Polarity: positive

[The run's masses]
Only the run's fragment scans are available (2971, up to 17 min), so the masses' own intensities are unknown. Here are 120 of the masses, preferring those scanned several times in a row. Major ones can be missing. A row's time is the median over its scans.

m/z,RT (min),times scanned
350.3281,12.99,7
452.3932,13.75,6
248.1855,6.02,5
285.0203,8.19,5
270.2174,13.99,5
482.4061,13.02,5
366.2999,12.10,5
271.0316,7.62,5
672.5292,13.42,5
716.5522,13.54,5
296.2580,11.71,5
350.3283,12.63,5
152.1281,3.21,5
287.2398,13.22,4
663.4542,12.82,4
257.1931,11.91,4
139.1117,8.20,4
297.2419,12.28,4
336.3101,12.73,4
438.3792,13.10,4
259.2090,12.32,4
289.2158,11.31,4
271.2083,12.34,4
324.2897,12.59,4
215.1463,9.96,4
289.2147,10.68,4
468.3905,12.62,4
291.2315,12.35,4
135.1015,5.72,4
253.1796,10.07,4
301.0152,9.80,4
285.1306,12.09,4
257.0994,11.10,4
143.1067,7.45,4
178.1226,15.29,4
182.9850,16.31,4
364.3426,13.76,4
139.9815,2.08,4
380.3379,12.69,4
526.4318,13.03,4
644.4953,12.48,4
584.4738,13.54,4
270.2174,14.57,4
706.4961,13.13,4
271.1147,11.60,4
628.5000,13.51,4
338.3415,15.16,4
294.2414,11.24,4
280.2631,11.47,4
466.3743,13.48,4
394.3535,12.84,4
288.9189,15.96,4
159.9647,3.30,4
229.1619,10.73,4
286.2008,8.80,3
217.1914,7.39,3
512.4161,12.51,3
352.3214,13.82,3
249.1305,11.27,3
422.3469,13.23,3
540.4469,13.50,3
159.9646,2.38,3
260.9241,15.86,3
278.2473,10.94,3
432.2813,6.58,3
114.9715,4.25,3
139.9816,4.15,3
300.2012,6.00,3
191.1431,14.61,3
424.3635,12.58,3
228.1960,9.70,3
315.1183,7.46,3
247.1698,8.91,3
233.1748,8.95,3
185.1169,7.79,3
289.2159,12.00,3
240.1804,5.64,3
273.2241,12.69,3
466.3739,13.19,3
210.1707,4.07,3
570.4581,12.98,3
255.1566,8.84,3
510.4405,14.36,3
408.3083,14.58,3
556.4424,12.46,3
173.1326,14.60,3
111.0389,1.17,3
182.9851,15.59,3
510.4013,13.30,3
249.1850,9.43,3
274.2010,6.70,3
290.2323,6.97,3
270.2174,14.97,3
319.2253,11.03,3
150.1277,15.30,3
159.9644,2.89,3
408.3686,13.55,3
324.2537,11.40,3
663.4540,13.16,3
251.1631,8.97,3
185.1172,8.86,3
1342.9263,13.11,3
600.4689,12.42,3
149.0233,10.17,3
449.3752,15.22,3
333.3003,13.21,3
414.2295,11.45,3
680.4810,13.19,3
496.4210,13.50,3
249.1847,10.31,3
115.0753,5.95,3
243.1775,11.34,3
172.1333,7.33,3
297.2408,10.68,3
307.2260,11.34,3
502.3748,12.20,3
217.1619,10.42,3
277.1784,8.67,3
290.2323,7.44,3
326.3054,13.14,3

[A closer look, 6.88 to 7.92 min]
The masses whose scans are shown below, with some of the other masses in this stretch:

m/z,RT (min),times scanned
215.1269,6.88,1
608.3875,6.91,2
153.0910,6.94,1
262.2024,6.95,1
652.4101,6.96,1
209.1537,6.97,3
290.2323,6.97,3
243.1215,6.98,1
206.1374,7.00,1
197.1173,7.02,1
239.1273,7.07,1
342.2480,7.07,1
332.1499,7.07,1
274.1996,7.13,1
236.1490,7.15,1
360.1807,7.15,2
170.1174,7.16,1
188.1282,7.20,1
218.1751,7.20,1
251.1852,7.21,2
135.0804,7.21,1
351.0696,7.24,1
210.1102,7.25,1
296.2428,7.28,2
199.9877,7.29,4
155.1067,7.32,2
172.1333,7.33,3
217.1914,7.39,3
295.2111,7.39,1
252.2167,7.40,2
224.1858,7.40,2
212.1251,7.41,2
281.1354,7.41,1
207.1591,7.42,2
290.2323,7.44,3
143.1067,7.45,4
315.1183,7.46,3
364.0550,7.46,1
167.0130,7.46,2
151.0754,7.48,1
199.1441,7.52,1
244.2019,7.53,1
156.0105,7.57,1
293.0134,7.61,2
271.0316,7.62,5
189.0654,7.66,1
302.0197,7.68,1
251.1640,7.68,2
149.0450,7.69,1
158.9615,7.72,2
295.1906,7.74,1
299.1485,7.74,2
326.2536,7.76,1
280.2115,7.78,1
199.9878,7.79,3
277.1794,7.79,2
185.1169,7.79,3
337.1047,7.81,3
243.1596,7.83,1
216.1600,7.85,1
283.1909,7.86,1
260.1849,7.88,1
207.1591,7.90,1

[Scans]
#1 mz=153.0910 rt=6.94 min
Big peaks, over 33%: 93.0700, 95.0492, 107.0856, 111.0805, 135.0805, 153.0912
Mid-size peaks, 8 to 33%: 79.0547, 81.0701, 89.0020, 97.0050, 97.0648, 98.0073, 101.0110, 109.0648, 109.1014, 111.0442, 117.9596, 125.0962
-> The ion is C9H13O2+. Estimated probability 1.00.

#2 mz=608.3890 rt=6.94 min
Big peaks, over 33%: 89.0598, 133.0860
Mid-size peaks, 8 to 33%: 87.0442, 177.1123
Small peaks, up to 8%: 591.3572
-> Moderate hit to HO-PEG13-OH, OCCOCCOCCOCCOCCOCCOCCOCCOCCOCCOCCOCCOCCO; C26H54O14 as [M+NH4]+. The formula is firmer than the structure.

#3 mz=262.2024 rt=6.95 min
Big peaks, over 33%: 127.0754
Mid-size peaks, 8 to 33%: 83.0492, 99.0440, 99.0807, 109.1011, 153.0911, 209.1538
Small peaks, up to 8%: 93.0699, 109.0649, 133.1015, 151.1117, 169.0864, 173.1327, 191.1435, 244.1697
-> Fragment formulas: 209.1538 C13H21O2+, 127.0754 C7H11O2+, 99.0440 C5H7O2+, 83.0492 C5H7O+. C13H28NO4+; most likely C13H24O4 as [M+NH4]+. No structure assigned. Estimated probability 0.86.

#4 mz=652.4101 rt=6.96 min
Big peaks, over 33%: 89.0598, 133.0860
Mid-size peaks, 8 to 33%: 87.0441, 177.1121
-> Formula C28H58O15, ion [M+NH4]+. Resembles HO-PEG14-OH (OCCOCCOCCOCCOCCOCCOCCOCCOCCOCCOCCOCCOCCOCCO) but not peak for peak; possibly an isomer.

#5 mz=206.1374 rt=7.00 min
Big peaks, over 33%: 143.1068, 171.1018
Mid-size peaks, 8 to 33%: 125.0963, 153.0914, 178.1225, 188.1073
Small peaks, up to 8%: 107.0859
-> Fragments: 171.1018 C9H15O3+, 143.1068 C8H15O2+. C9H20NO4+; most likely C9H16O4 as [M+NH4]+. No structure assigned. Estimated probability 0.96.
Candidates for C9H16O4 [M+NH4]+, with the chance of each: 5% 2-hydroxy-7-methyl-6-oxooctanoic acid, CC(C)C(=O)CCCC(O)C(=O)O; 5% 2-propan-2-ylhexanedioic acid, CC(C)C(CCCC(=O)O)C(=O)O; 4% Azelaic acid, O=C(O)CCCCCCCC(=O)O; 3% 2-hydroxy-3-methyl-3-(oxolan-2-yl)butanoic acid, CC(C)(C1CCCO1)C(O)C(=O)O; 3% 2-hydroxy-5-methyl-2-(2-oxoethyl)hexanoic acid, CC(C)CCC(O)(CC=O)C(=O)O; 80% other

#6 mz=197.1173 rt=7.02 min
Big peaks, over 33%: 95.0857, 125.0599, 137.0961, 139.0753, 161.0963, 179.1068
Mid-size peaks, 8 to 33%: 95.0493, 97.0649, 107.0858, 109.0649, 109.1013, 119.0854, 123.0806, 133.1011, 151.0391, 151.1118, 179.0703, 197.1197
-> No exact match. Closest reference: 5-(6-Methyl-6-hydroxyheptyl)furan-2(5H)-one, CC(C)(O)CCCCCC1C=CC(=O)O1 ([M+H-H2O]+ 195.1380), shifted by +1.9793 (+O -CH2). 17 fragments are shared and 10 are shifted. That gives C11H17O3+. The scaffold is a hypothesis.

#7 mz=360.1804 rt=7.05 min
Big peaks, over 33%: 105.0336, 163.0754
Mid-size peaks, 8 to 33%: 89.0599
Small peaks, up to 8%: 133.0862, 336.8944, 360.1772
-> C20H26NO5+; most likely C20H22O5 as [M+NH4]+. No structure assigned. Estimated probability 0.93.

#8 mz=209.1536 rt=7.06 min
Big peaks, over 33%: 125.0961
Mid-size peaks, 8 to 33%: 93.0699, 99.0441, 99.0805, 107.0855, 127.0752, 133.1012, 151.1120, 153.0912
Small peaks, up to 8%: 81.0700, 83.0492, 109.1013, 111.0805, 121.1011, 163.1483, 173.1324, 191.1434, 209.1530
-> Assigned ions: 153.0912 C9H13O2+, 125.0961 C8H13O+, 99.0805 C6H11O+, 99.0441 C5H7O2+. The ion is C13H21O2+. Estimated probability 1.00.

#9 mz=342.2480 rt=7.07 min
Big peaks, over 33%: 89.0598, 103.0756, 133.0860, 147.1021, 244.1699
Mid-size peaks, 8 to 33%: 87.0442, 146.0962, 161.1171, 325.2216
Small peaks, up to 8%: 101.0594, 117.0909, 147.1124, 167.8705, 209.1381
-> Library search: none. No formula scored well. Neutral losses: NH3 to 325.2216. By mass alone: 147.1124 C6H15N2O2+, 103.0756 C5H11O2+, 89.0598 C4H9O2+, 87.0442 C4H7O2+.

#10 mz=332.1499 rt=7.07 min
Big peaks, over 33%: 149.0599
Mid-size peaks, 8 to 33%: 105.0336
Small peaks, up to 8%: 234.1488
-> Fragment formulas: 234.1488 C14H20NO2+, 149.0599 C9H9O2+, 105.0336 C7H5O+. The ion is C18H22NO5+. Estimated probability 0.98.

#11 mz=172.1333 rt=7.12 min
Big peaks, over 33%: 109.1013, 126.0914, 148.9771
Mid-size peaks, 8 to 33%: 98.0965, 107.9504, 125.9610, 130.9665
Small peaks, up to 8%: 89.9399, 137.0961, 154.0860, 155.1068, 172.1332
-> The ion is C9H18NO2+. Estimated probability 1.00.

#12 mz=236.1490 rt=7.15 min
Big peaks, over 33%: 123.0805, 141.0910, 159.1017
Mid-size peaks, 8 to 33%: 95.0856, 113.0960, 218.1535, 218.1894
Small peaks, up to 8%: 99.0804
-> Tentative composition C10H22NO5+. Estimated probability 0.80.

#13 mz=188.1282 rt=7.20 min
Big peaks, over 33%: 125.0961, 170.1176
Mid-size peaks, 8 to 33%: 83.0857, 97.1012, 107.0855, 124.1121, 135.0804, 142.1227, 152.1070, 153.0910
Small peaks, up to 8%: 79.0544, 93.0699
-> Tentatively 9-amino-9-oxononanoic acid, NC(=O)CCCCCCCC(=O)O (C9H17NO3, [M+H]+). Estimated probability 0.53.
Candidates for C9H17NO3 [M+H]+, with the chance of each: 53% 9-amino-9-oxononanoic acid, NC(=O)CCCCCCCC(=O)O; 7% 8-amino-7-oxononanoic acid, CC(N)C(=O)CCCCCC(=O)O; 5% 8-amino-2-methyl-8-oxooctanoic acid, CC(CCCCCC(N)=O)C(=O)O; 35% other

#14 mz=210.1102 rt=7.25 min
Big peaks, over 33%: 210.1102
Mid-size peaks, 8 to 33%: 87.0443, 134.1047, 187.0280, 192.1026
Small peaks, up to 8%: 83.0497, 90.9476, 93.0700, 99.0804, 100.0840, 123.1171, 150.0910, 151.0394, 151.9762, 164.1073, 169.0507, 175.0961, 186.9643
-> Elutes with scan 13, and the two masses fit one molecule, C9H17NO3, as [M+H]+ there and [M+Na]+ here. That would make the ion C9H17NNaO3+.

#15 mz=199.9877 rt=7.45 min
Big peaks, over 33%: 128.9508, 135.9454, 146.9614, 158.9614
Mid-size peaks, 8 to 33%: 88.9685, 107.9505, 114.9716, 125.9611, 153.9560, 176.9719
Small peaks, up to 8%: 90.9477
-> Reads as inorganic or metal-containing ion. Estimated probability 0.80.

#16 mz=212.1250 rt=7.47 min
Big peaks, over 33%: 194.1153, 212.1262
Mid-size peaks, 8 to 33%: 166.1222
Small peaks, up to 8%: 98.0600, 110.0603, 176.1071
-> Tentative composition C9H19NNaO3+. Estimated probability 0.73.

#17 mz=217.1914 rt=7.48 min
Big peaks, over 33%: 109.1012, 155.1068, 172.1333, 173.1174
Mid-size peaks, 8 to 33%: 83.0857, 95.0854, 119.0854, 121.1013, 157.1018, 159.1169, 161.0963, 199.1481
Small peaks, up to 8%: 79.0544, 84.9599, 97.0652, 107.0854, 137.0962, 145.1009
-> Possibly a dimer of the ion at 109.1012. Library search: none. No formula scored well. Neutral losses: C2H7N to 172.1333. By mass alone: 109.1012 C8H13+, 95.0854 C7H11+, 83.0857 C6H11+.

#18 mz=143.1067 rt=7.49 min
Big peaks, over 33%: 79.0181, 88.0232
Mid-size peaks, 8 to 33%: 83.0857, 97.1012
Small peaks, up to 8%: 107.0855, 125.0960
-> Assigned ions: 125.0960 C8H13O+, 107.0855 C8H11+, 97.1012 C7H13+, 83.0857 C6H11+. C8H15O2+; most likely C8H14O2 as [M+H]+. No structure assigned. Much of the strong signal is not assigned to this ion.

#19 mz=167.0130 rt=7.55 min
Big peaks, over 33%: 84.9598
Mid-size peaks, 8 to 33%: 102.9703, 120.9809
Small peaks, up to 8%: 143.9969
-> Reads as inorganic or metal-containing ion. Estimated probability 0.80.

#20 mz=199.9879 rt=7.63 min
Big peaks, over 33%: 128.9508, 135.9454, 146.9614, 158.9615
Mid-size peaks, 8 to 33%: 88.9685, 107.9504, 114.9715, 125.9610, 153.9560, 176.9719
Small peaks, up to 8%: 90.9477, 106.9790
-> Reads as inorganic or metal-containing ion. Estimated probability 0.80.

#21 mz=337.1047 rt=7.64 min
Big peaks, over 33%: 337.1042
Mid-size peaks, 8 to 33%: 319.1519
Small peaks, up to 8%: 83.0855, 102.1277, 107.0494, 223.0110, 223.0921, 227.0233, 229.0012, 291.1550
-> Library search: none. No formula scored well. By mass alone: 107.0494 C7H7O+, 102.1277 C6H16N+, 83.0855 C6H11+.

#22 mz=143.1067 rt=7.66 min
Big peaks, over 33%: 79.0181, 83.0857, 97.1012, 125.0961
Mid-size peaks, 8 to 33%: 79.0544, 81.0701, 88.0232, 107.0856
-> Fragment formulas: 97.1012 C7H13+, 83.0857 C6H11+. C8H15O2+; most likely C8H14O2 as [M+H]+. No structure assigned. Estimated probability 0.88.
Candidates for C8H14O2 [M+H]+, with the chance of each: 4% octane-2,7-dione, CC(=O)CCCCC(C)=O; 4% 3-methylheptane-2,6-dione, CC(=O)CCC(C)C(C)=O; 3% 2-methyl-6-oxoheptanal, CC(=O)CCCC(C)C=O; 89% other

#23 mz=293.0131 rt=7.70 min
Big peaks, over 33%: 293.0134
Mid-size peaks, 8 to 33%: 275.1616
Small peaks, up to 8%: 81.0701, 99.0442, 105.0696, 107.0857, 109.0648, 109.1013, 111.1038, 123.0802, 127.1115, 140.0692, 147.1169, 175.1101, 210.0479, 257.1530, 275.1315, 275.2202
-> The ion is C9H10N4NaO2S2+. This ion alone may not settle the call.

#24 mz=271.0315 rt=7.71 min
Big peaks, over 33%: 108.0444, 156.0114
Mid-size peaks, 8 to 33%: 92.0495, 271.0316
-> [M+H]+ of sulfamethizole (C9H10N4O2S2); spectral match. Cc1nnc(NS(=O)(=O)c2ccc(N)cc2)s1. (Benzene and substituted derivatives)

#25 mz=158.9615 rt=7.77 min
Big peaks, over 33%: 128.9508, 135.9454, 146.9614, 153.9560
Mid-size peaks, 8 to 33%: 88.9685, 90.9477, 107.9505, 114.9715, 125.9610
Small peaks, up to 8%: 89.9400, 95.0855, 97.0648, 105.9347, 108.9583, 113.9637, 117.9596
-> Reads as salt cluster ion. Estimated probability 0.80.

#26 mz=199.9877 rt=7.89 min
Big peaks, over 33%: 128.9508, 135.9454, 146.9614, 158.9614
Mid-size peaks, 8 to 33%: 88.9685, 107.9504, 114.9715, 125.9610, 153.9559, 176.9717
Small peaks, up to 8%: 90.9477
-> Reads as inorganic or metal-containing ion. Estimated probability 0.80.

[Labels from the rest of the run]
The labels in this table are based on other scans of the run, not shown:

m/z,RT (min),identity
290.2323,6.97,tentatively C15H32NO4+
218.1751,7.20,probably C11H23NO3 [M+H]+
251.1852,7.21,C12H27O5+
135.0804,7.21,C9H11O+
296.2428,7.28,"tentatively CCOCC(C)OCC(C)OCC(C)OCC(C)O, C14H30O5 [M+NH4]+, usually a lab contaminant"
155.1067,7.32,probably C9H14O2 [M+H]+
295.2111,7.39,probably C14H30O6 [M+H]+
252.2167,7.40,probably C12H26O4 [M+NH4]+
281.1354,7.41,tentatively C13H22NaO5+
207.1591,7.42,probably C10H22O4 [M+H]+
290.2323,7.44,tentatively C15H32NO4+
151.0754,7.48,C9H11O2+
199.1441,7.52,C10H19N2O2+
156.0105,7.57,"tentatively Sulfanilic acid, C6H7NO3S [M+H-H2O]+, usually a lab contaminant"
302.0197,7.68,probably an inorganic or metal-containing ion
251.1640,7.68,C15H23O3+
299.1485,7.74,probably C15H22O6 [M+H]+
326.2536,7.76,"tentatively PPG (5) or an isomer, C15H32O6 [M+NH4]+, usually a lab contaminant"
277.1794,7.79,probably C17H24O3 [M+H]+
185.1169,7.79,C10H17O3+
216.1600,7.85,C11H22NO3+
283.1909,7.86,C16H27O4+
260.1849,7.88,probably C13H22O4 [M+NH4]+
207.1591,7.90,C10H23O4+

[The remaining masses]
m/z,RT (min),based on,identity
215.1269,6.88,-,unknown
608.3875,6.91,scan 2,"tentatively HO-PEG13-OH or an isomer, C26H54O14 [M+NH4]+, usually a lab contaminant"
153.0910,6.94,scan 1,C9H13O2+
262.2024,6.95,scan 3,probably C13H24O4 [M+NH4]+
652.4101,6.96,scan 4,"tentatively HO-PEG14-OH or an isomer, C28H58O15 [M+NH4]+, usually a lab contaminant"
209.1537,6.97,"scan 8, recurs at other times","C13H21O2+ (perhaps background, or a peak's tail)"
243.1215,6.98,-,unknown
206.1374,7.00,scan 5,probably C9H16O4 [M+NH4]+
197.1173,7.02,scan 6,C11H17O3+
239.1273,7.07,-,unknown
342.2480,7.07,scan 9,unknown
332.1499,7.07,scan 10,C18H22NO5+
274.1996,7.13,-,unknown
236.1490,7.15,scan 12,tentatively C10H22NO5+
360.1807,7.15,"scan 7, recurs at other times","probably C20H22O5 [M+NH4]+ (perhaps background, or a peak's tail)"
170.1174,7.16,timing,probably [M+H-H2O]+ of the molecule that gives 188.1282 (tentatively 9-amino-9-oxononanoic acid)
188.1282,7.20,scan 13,"tentatively 9-amino-9-oxononanoic acid, C9H17NO3 [M+H]+"
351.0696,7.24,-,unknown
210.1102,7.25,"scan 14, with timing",probably [M+Na]+ of the molecule that gives 188.1282 (tentatively 9-amino-9-oxononanoic acid)
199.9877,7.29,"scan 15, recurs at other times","probably an inorganic or metal-containing ion (perhaps background, or a peak's tail)"
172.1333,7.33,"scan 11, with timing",probably [M+NH4]+ of the molecule that gives 155.1067 (C9H14O2)
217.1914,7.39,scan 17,unknown
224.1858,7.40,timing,probably [M+NH4]+ of the molecule that gives 207.1591 (C10H22O4)
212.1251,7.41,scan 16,tentatively C9H19NNaO3+
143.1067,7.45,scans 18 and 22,probably C8H14O2 [M+H]+ (the spectrum may be mixed)
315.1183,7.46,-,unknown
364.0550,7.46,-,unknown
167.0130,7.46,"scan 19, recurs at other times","probably an inorganic or metal-containing ion (perhaps background, or a peak's tail)"
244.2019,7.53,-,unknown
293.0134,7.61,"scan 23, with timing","probably [M+Na]+ of the molecule that gives 271.0316 (putatively sulfamethizole), often an added standard"
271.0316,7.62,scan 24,"putatively sulfamethizole, C9H10N4O2S2 [M+H]+, often an added standard"
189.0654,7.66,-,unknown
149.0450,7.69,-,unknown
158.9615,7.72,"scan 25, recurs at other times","probably a salt cluster ion (perhaps background, or a peak's tail)"
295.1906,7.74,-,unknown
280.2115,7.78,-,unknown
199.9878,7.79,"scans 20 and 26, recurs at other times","probably an inorganic or metal-containing ion (perhaps background, or a peak's tail)"
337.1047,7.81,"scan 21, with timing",probably [M+K]+ of the molecule that gives 299.1485 (C15H22O6)
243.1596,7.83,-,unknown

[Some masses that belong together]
- At 7.20 min, 3 masses probably come from one molecule, tentatively 9-amino-9-oxononanoic acid (C9H17NO3): 188.1282 [M+H]+, 210.1102 [M+Na]+ and 170.1174 [M+H-H2O]+.
- At 7.32 min, 2 masses probably come from one molecule, C9H14O2: 155.1067 [M+H]+ and 172.1333 [M+NH4]+.
- At 7.42 min, 2 masses probably come from one molecule, C10H22O4: 207.1591 [M+H]+ and 224.1858 [M+NH4]+.
- At 7.62 min, 2 masses probably come from one molecule, putatively sulfamethizole (C9H10N4O2S2), often an added standard: 271.0316 [M+H]+ and 293.0134 [M+Na]+.
- At 7.74 min, 2 masses probably come from one molecule, C15H22O6: 299.1485 [M+H]+ and 337.1047 [M+K]+.